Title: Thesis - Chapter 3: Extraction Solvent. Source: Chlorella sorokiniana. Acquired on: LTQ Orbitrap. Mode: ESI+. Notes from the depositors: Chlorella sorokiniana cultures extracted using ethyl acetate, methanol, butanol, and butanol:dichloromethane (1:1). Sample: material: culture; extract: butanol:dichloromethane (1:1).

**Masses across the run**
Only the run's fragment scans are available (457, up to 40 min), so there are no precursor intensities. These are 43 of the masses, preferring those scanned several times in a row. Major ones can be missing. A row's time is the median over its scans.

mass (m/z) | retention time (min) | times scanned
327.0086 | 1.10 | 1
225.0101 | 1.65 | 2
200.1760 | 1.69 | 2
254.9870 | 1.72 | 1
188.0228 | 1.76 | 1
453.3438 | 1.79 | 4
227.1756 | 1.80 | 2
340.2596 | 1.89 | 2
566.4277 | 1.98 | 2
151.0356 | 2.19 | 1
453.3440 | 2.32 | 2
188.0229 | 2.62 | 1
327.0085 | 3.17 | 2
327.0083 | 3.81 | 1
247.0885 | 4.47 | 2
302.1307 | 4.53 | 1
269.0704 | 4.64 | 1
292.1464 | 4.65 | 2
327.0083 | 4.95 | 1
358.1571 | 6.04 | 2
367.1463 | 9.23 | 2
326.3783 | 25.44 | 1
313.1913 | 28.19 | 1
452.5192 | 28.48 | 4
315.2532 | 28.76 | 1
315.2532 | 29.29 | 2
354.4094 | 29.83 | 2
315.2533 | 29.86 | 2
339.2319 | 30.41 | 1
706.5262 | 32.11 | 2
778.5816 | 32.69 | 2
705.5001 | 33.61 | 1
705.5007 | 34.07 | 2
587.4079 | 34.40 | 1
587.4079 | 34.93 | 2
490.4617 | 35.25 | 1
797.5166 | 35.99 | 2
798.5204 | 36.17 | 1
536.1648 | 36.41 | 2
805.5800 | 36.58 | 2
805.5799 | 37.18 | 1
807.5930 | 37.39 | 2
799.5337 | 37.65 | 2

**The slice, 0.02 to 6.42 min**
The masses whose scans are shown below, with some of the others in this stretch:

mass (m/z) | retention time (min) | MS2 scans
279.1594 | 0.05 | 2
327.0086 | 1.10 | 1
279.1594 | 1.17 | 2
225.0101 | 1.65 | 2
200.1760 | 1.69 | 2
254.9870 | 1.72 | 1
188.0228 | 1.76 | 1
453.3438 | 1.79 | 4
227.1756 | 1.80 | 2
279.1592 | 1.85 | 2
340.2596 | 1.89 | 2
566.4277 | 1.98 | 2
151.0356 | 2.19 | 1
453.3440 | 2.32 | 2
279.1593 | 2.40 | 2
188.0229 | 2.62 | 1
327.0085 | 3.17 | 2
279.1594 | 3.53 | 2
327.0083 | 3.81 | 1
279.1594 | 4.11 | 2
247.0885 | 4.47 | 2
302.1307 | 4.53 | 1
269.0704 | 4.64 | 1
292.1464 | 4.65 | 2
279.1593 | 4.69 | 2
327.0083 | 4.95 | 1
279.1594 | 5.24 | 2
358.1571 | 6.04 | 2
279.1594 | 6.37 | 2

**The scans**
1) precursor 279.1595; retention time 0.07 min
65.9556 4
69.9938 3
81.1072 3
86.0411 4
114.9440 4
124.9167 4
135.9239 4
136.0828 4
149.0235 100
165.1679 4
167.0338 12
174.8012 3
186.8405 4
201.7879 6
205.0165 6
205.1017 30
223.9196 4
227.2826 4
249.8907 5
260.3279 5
C16H23O4+; most likely C16H22O4 as [M+H]+. No structure assigned. Likely class: Benzene and substituted derivatives. A better scan would help confirm this.
Possible structures for C16H22O4 [M+H]+ (probability):
- Diisobutyl phthalate, CC(C)COC(=O)c1ccccc1C(=O)OCC(C)C (11%)
- Dibutyl phthalate, CCCCOC(=O)c1ccccc1C(=O)OCCCC (4%)
- Octyl hydrogen phthalate, CCCCCCCCOC(=O)c1ccccc1C(=O)O (3%)
- none of these (82%)
Fragment ions:
- 149.0235: C8H5O3+
- 167.0338: C8H7O4+

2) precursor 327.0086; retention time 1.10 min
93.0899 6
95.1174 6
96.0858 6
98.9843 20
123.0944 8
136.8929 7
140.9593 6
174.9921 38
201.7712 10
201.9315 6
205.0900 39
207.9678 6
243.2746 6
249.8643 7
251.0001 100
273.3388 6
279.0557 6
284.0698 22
Ion formula probably C9H19Cl3O4P+. Likely class: Organic phosphoric acids and derivatives.

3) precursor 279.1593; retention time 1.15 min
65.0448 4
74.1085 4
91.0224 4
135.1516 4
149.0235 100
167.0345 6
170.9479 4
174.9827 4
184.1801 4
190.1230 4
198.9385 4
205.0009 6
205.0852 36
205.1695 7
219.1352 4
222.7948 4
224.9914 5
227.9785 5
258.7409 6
C16H23O4+; most likely C16H22O4 as [M+H]+. No structure assigned. Likely class: Benzene and substituted derivatives. A better scan would help confirm this.
Fragment ions:
- 149.0235: C8H5O3+
- 167.0345: C8H7O4+
- 205.0852: C12H13O3+

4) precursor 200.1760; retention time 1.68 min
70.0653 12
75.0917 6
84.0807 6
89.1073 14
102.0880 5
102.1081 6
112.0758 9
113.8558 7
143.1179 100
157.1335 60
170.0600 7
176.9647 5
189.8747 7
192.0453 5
Ion formula probably C10H22N3O+. The call may need more than this one scan.
Fragment ions:
- 70.0653: C4H8N+
- 75.0917: C3H11N2+
- 84.0807: C5H10N+
- 89.1073: C4H13N2+
- 112.0758: C6H10NO+
- 143.1179: C7H15N2O+
- 157.1335: C8H17N2O+

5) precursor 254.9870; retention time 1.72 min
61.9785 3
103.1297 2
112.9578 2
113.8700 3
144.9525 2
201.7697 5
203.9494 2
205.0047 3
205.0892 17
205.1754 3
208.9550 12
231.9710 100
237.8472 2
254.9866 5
Reads as inorganic or metal-containing ion.

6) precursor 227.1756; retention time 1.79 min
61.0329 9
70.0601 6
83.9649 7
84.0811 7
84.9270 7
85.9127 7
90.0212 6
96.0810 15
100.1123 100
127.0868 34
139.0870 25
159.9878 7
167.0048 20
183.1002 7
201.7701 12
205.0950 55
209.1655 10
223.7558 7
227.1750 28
Ion formula probably C12H23N2O2+. A better scan would help confirm this.
Fragment ions:
- 84.0811: C5H10N+
- 96.0810: C6H10N+
- 100.1123: C6H14N+
- 127.0868: C6H11N2O+
- 139.0870: C7H11N2O+
- 209.1655: C12H21N2O+
- 227.1750: C12H23N2O2+ (precursor)

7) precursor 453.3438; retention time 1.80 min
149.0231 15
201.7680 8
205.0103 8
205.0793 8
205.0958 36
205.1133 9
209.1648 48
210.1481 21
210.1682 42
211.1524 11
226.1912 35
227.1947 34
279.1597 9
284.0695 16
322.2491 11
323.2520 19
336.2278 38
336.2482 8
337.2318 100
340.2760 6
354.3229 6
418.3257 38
Ion formula probably C24H45N4O4+. A better scan would help confirm this. Much of the strong signal is not assigned to this ion.

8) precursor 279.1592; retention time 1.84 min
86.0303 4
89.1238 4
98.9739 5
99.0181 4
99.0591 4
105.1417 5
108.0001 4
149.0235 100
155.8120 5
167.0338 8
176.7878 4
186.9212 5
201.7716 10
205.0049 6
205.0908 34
C16H23O4+; most likely C16H22O4 as [M+H]+. No structure assigned. Likely class: Benzene and substituted derivatives. A better scan would help confirm this.
Possible structures for C16H22O4 [M+H]+ (probability):
- Dibutyl phthalate, CCCCOC(=O)c1ccccc1C(=O)OCCCC (28%)
- Diisobutyl phthalate, CC(C)COC(=O)c1ccccc1C(=O)OCC(C)C (5%)
- Dibutyl terephthalate, CCCCOC(=O)c1ccc(C(=O)OCCCC)cc1 (3%)
- none of these (64%)
Fragment ions:
- 149.0235: C8H5O3+
- 167.0338: C8H7O4+

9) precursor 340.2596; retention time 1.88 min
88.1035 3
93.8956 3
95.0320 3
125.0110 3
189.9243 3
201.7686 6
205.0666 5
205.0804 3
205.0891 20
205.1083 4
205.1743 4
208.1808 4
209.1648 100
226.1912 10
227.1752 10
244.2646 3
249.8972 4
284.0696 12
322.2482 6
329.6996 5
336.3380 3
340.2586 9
Formula candidates: C18H34N3O3+ 0.54. If right, neutral C18H33N3O3, [M+H]+. Assuming C18H34N3O3+: assigned ions: 322.2482 C18H32N3O2+, 227.1752 C12H23N2O2+, 226.1912 C12H24N3O+, 209.1648 C12H21N2O+.

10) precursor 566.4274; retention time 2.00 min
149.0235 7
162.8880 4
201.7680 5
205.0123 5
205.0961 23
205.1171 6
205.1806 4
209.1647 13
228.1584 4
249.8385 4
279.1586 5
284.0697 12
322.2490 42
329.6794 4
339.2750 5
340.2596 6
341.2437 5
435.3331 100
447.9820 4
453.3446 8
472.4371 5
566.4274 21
Ion formula probably C30H56N5O5+.
Fragment ions:
- 149.0235: C8H5O3+
- 205.0961: C9H11N5O+•
- 209.1647: C12H21N2O+
- 279.1586: C16H23O4+
- 322.2490: C18H32N3O2+
- 339.2750: C18H35N4O2+
- 340.2596: C18H34N3O3+
- 341.2437: C18H33N2O4+
- 435.3331: C24H43N4O3+
- 566.4274: C30H56N5O5+ (precursor)

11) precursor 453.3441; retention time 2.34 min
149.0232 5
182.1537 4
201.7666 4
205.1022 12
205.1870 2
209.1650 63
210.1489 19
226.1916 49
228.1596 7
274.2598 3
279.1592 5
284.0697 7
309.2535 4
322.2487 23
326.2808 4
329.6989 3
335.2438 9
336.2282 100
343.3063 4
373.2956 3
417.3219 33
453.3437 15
Ion formula probably C24H45N4O4+.
Fragment ions:
- 149.0232: C8H5O3+
- 209.1650: C12H21N2O+
- 210.1489: C12H20NO2+
- 226.1916: C12H24N3O+
- 228.1596: C12H22NO3+
- 279.1592: C16H23O4+
- 322.2487: C18H32N3O2+
- 326.2808: C18H36N3O2+
- 335.2438: C18H31N4O2+
- 336.2282: C18H30N3O3+
- 343.3063: C18H39N4O2+
- 417.3219: C24H41N4O2+
- 453.3437: C24H45N4O4+ (precursor)

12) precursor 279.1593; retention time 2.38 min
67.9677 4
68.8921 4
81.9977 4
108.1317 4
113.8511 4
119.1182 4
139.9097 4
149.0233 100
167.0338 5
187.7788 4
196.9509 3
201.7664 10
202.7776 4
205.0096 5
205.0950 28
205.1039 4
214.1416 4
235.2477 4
C16H23O4+; most likely C16H22O4 as [M+H]+. No structure assigned. Likely class: Benzene and substituted derivatives. A better scan would help confirm this.
Possible structures for C16H22O4 [M+H]+ (probability):
- Dibutyl phthalate, CCCCOC(=O)c1ccccc1C(=O)OCCCC (25%)
- Diisobutyl phthalate, CC(C)COC(=O)c1ccccc1C(=O)OCC(C)C (5%)
- Dibutyl terephthalate, CCCCOC(=O)c1ccc(C(=O)OCCCC)cc1 (3%)
- none of these (67%)
Fragment ions:
- 149.0233: C8H5O3+
- 167.0338: C8H7O4+

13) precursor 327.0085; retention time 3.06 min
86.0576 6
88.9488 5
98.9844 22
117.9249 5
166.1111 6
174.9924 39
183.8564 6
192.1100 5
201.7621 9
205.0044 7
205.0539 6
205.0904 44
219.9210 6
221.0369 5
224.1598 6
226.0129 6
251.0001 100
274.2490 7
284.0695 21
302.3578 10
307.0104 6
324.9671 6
Composition C9H19Cl3O4P+; not identified further. A better scan would help confirm this.

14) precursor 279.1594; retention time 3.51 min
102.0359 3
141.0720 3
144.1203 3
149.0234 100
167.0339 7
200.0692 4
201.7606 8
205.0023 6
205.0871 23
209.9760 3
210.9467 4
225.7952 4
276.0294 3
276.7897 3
C16H23O4+; most likely C16H22O4 as [M+H]+. No structure assigned. Likely class: Benzene and substituted derivatives. A better scan would help confirm this.
Possible structures for C16H22O4 [M+H]+ (probability):
- Dibutyl phthalate, CCCCOC(=O)c1ccccc1C(=O)OCCCC (25%)
- Diisobutyl phthalate, CC(C)COC(=O)c1ccccc1C(=O)OCC(C)C (8%)
- di-sec-butyl phthalate, CCC(C)OC(=O)c1ccccc1C(=O)OC(C)CC (3%)
- MEHP, CCCCC(CC)COC(=O)c1ccccc1C(=O)O (3%)
- none of these (61%)
Fragment ions:
- 149.0234: C8H5O3+
- 167.0339: C8H7O4+

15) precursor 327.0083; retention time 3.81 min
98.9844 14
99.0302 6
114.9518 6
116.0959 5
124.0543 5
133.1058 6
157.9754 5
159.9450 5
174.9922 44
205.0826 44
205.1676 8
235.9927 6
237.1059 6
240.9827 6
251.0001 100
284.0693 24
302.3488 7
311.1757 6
Composition C9H19Cl3O4P+; not identified further. Likely class: Organic phosphoric acids and derivatives. A better scan would help confirm this.

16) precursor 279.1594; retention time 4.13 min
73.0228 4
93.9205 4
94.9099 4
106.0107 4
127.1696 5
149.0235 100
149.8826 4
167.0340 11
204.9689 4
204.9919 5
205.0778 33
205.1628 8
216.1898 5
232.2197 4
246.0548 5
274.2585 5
C16H23O4+; most likely C16H22O4 as [M+H]+. No structure assigned. Likely class: Benzene and substituted derivatives. A better scan would help confirm this.
Possible structures for C16H22O4 [M+H]+ (probability):
- Dibutyl phthalate, CCCCOC(=O)c1ccccc1C(=O)OCCCC (27%)
- Diisobutyl phthalate, CC(C)COC(=O)c1ccccc1C(=O)OCC(C)C (9%)
- di-sec-butyl phthalate, CCC(C)OC(=O)c1ccccc1C(=O)OC(C)CC (3%)
- MEHP, CCCCC(CC)COC(=O)c1ccccc1C(=O)O (3%)
- none of these (58%)
Fragment ions:
- 149.0235: C8H5O3+
- 167.0340: C8H7O4+

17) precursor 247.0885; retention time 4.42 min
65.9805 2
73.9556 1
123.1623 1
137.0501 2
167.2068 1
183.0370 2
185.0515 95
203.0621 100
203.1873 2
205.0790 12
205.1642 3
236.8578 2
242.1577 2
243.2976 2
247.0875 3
Losses from the precursor: C2H2O to 205.0790. Formula candidates: C14H16O2P+ 0.25.

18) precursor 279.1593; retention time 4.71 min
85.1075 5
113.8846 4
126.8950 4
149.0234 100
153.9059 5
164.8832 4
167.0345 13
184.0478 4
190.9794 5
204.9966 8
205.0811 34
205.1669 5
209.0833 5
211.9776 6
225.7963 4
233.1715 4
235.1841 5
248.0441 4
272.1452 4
C16H23O4+; most likely C16H22O4 as [M+H]+. No structure assigned. Likely class: Benzene and substituted derivatives. A better scan would help confirm this.
Possible structures for C16H22O4 [M+H]+ (probability):
- Dibutyl phthalate, CCCCOC(=O)c1ccccc1C(=O)OCCCC (27%)
- Diisobutyl phthalate, CC(C)COC(=O)c1ccccc1C(=O)OCC(C)C (9%)
- di-sec-butyl phthalate, CCC(C)OC(=O)c1ccccc1C(=O)OC(C)CC (3%)
- MEHP, CCCCC(CC)COC(=O)c1ccccc1C(=O)O (3%)
- none of these (58%)
Fragment ions:
- 149.0234: C8H5O3+
- 167.0345: C8H7O4+

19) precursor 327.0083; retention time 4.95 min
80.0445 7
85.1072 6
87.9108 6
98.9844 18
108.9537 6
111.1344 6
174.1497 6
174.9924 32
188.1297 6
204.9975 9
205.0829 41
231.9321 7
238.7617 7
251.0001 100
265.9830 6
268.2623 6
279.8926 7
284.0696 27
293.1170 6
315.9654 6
Ion formula probably C9H19Cl3O4P+. A better scan would help confirm this.

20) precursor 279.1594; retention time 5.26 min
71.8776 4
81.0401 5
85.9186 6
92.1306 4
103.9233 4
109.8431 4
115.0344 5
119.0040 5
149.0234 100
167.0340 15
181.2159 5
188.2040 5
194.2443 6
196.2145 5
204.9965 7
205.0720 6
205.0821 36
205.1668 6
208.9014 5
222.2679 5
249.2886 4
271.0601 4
C16H23O4+; most likely C16H22O4 as [M+H]+. No structure assigned. Likely class: Benzene and substituted derivatives. A better scan would help confirm this.
Possible structures for C16H22O4 [M+H]+ (probability):
- Dibutyl phthalate, CCCCOC(=O)c1ccccc1C(=O)OCCCC (14%)
- Diisobutyl phthalate, CC(C)COC(=O)c1ccccc1C(=O)OCC(C)C (3%)
- Octyl hydrogen phthalate, CCCCCCCCOC(=O)c1ccccc1C(=O)O (3%)
- none of these (80%)
Fragment ions:
- 149.0234: C8H5O3+
- 167.0340: C8H7O4+

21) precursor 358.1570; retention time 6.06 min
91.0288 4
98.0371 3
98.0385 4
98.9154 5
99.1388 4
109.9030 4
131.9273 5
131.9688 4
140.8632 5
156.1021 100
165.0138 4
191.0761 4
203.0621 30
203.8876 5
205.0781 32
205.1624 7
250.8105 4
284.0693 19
Small ions: 156.1021 C8H14NO2+. Formula candidates: C20H25NO3P+ 0.16.

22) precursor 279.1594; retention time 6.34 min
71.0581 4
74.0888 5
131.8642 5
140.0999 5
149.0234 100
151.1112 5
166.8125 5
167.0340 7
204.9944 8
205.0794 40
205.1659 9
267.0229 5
C16H23O4+; most likely C16H22O4 as [M+H]+. No structure assigned. Likely class: Benzene and substituted derivatives. A better scan would help confirm this.
Possible structures for C16H22O4 [M+H]+ (probability):
- Dibutyl phthalate, CCCCOC(=O)c1ccccc1C(=O)OCCCC (25%)
- Diisobutyl phthalate, CC(C)COC(=O)c1ccccc1C(=O)OCC(C)C (8%)
- di-sec-butyl phthalate, CCC(C)OC(=O)c1ccccc1C(=O)OC(C)CC (3%)
- MEHP, CCCCC(CC)COC(=O)c1ccccc1C(=O)O (3%)
- none of these (61%)
Fragment ions:
- 149.0234: C8H5O3+
- 151.1112: C10H15O+
- 167.0340: C8H7O4+

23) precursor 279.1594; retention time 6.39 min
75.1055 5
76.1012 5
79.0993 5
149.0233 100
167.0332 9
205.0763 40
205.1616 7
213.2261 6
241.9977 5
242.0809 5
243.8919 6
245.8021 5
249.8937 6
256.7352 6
C16H23O4+; most likely C16H22O4 as [M+H]+. No structure assigned. Likely class: Benzene and substituted derivatives. A better scan would help confirm this.
Possible structures for C16H22O4 [M+H]+ (probability):
- Dibutyl phthalate, CCCCOC(=O)c1ccccc1C(=O)OCCCC (25%)
- Diisobutyl phthalate, CC(C)COC(=O)c1ccccc1C(=O)OCC(C)C (8%)
- di-sec-butyl phthalate, CCC(C)OC(=O)c1ccccc1C(=O)OC(C)CC (3%)
- MEHP, CCCCC(CC)COC(=O)c1ccccc1C(=O)O (3%)
- none of these (61%)
Fragment ions:
- 149.0233: C8H5O3+
- 167.0332: C8H7O4+

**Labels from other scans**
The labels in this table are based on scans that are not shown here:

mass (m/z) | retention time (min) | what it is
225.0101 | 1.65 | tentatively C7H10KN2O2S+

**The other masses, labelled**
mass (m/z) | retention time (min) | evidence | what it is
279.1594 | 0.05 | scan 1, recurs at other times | probably C16H22O4 [M+H]+ (perhaps background, or a peak's tail)
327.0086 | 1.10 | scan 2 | tentatively C9H19Cl3O4P+
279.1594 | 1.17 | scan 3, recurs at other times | probably C16H22O4 [M+H]+ (perhaps background, or a peak's tail)
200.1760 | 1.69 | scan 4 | tentatively C10H22N3O+
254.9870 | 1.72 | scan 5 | probably an inorganic or metal-containing ion
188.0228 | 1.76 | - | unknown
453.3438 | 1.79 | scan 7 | tentatively C24H45N4O4+ (the spectrum may be mixed)
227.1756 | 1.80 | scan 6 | tentatively C12H23N2O2+
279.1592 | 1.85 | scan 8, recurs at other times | probably C16H22O4 [M+H]+ (perhaps background, or a peak's tail)
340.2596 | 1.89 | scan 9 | unknown
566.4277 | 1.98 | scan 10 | tentatively C30H56N5O5+
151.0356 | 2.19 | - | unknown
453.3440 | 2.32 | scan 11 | tentatively C24H45N4O4+
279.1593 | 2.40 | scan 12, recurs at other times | probably C16H22O4 [M+H]+ (perhaps background, or a peak's tail)
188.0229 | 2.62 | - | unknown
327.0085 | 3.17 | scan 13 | probably C9H19Cl3O4P+
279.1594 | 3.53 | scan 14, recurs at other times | probably C16H22O4 [M+H]+ (perhaps background, or a peak's tail)
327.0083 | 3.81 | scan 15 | probably C9H19Cl3O4P+
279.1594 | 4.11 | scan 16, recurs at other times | probably C16H22O4 [M+H]+ (perhaps background, or a peak's tail)
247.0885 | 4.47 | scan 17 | unknown
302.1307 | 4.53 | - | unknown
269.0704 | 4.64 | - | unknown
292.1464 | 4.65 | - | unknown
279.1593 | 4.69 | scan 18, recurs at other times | probably C16H22O4 [M+H]+ (perhaps background, or a peak's tail)
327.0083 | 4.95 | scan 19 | tentatively C9H19Cl3O4P+
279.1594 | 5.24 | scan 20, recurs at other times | probably C16H22O4 [M+H]+ (perhaps background, or a peak's tail)
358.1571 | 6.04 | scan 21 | unknown
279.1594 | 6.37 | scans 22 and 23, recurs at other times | probably C16H22O4 [M+H]+ (perhaps background, or a peak's tail)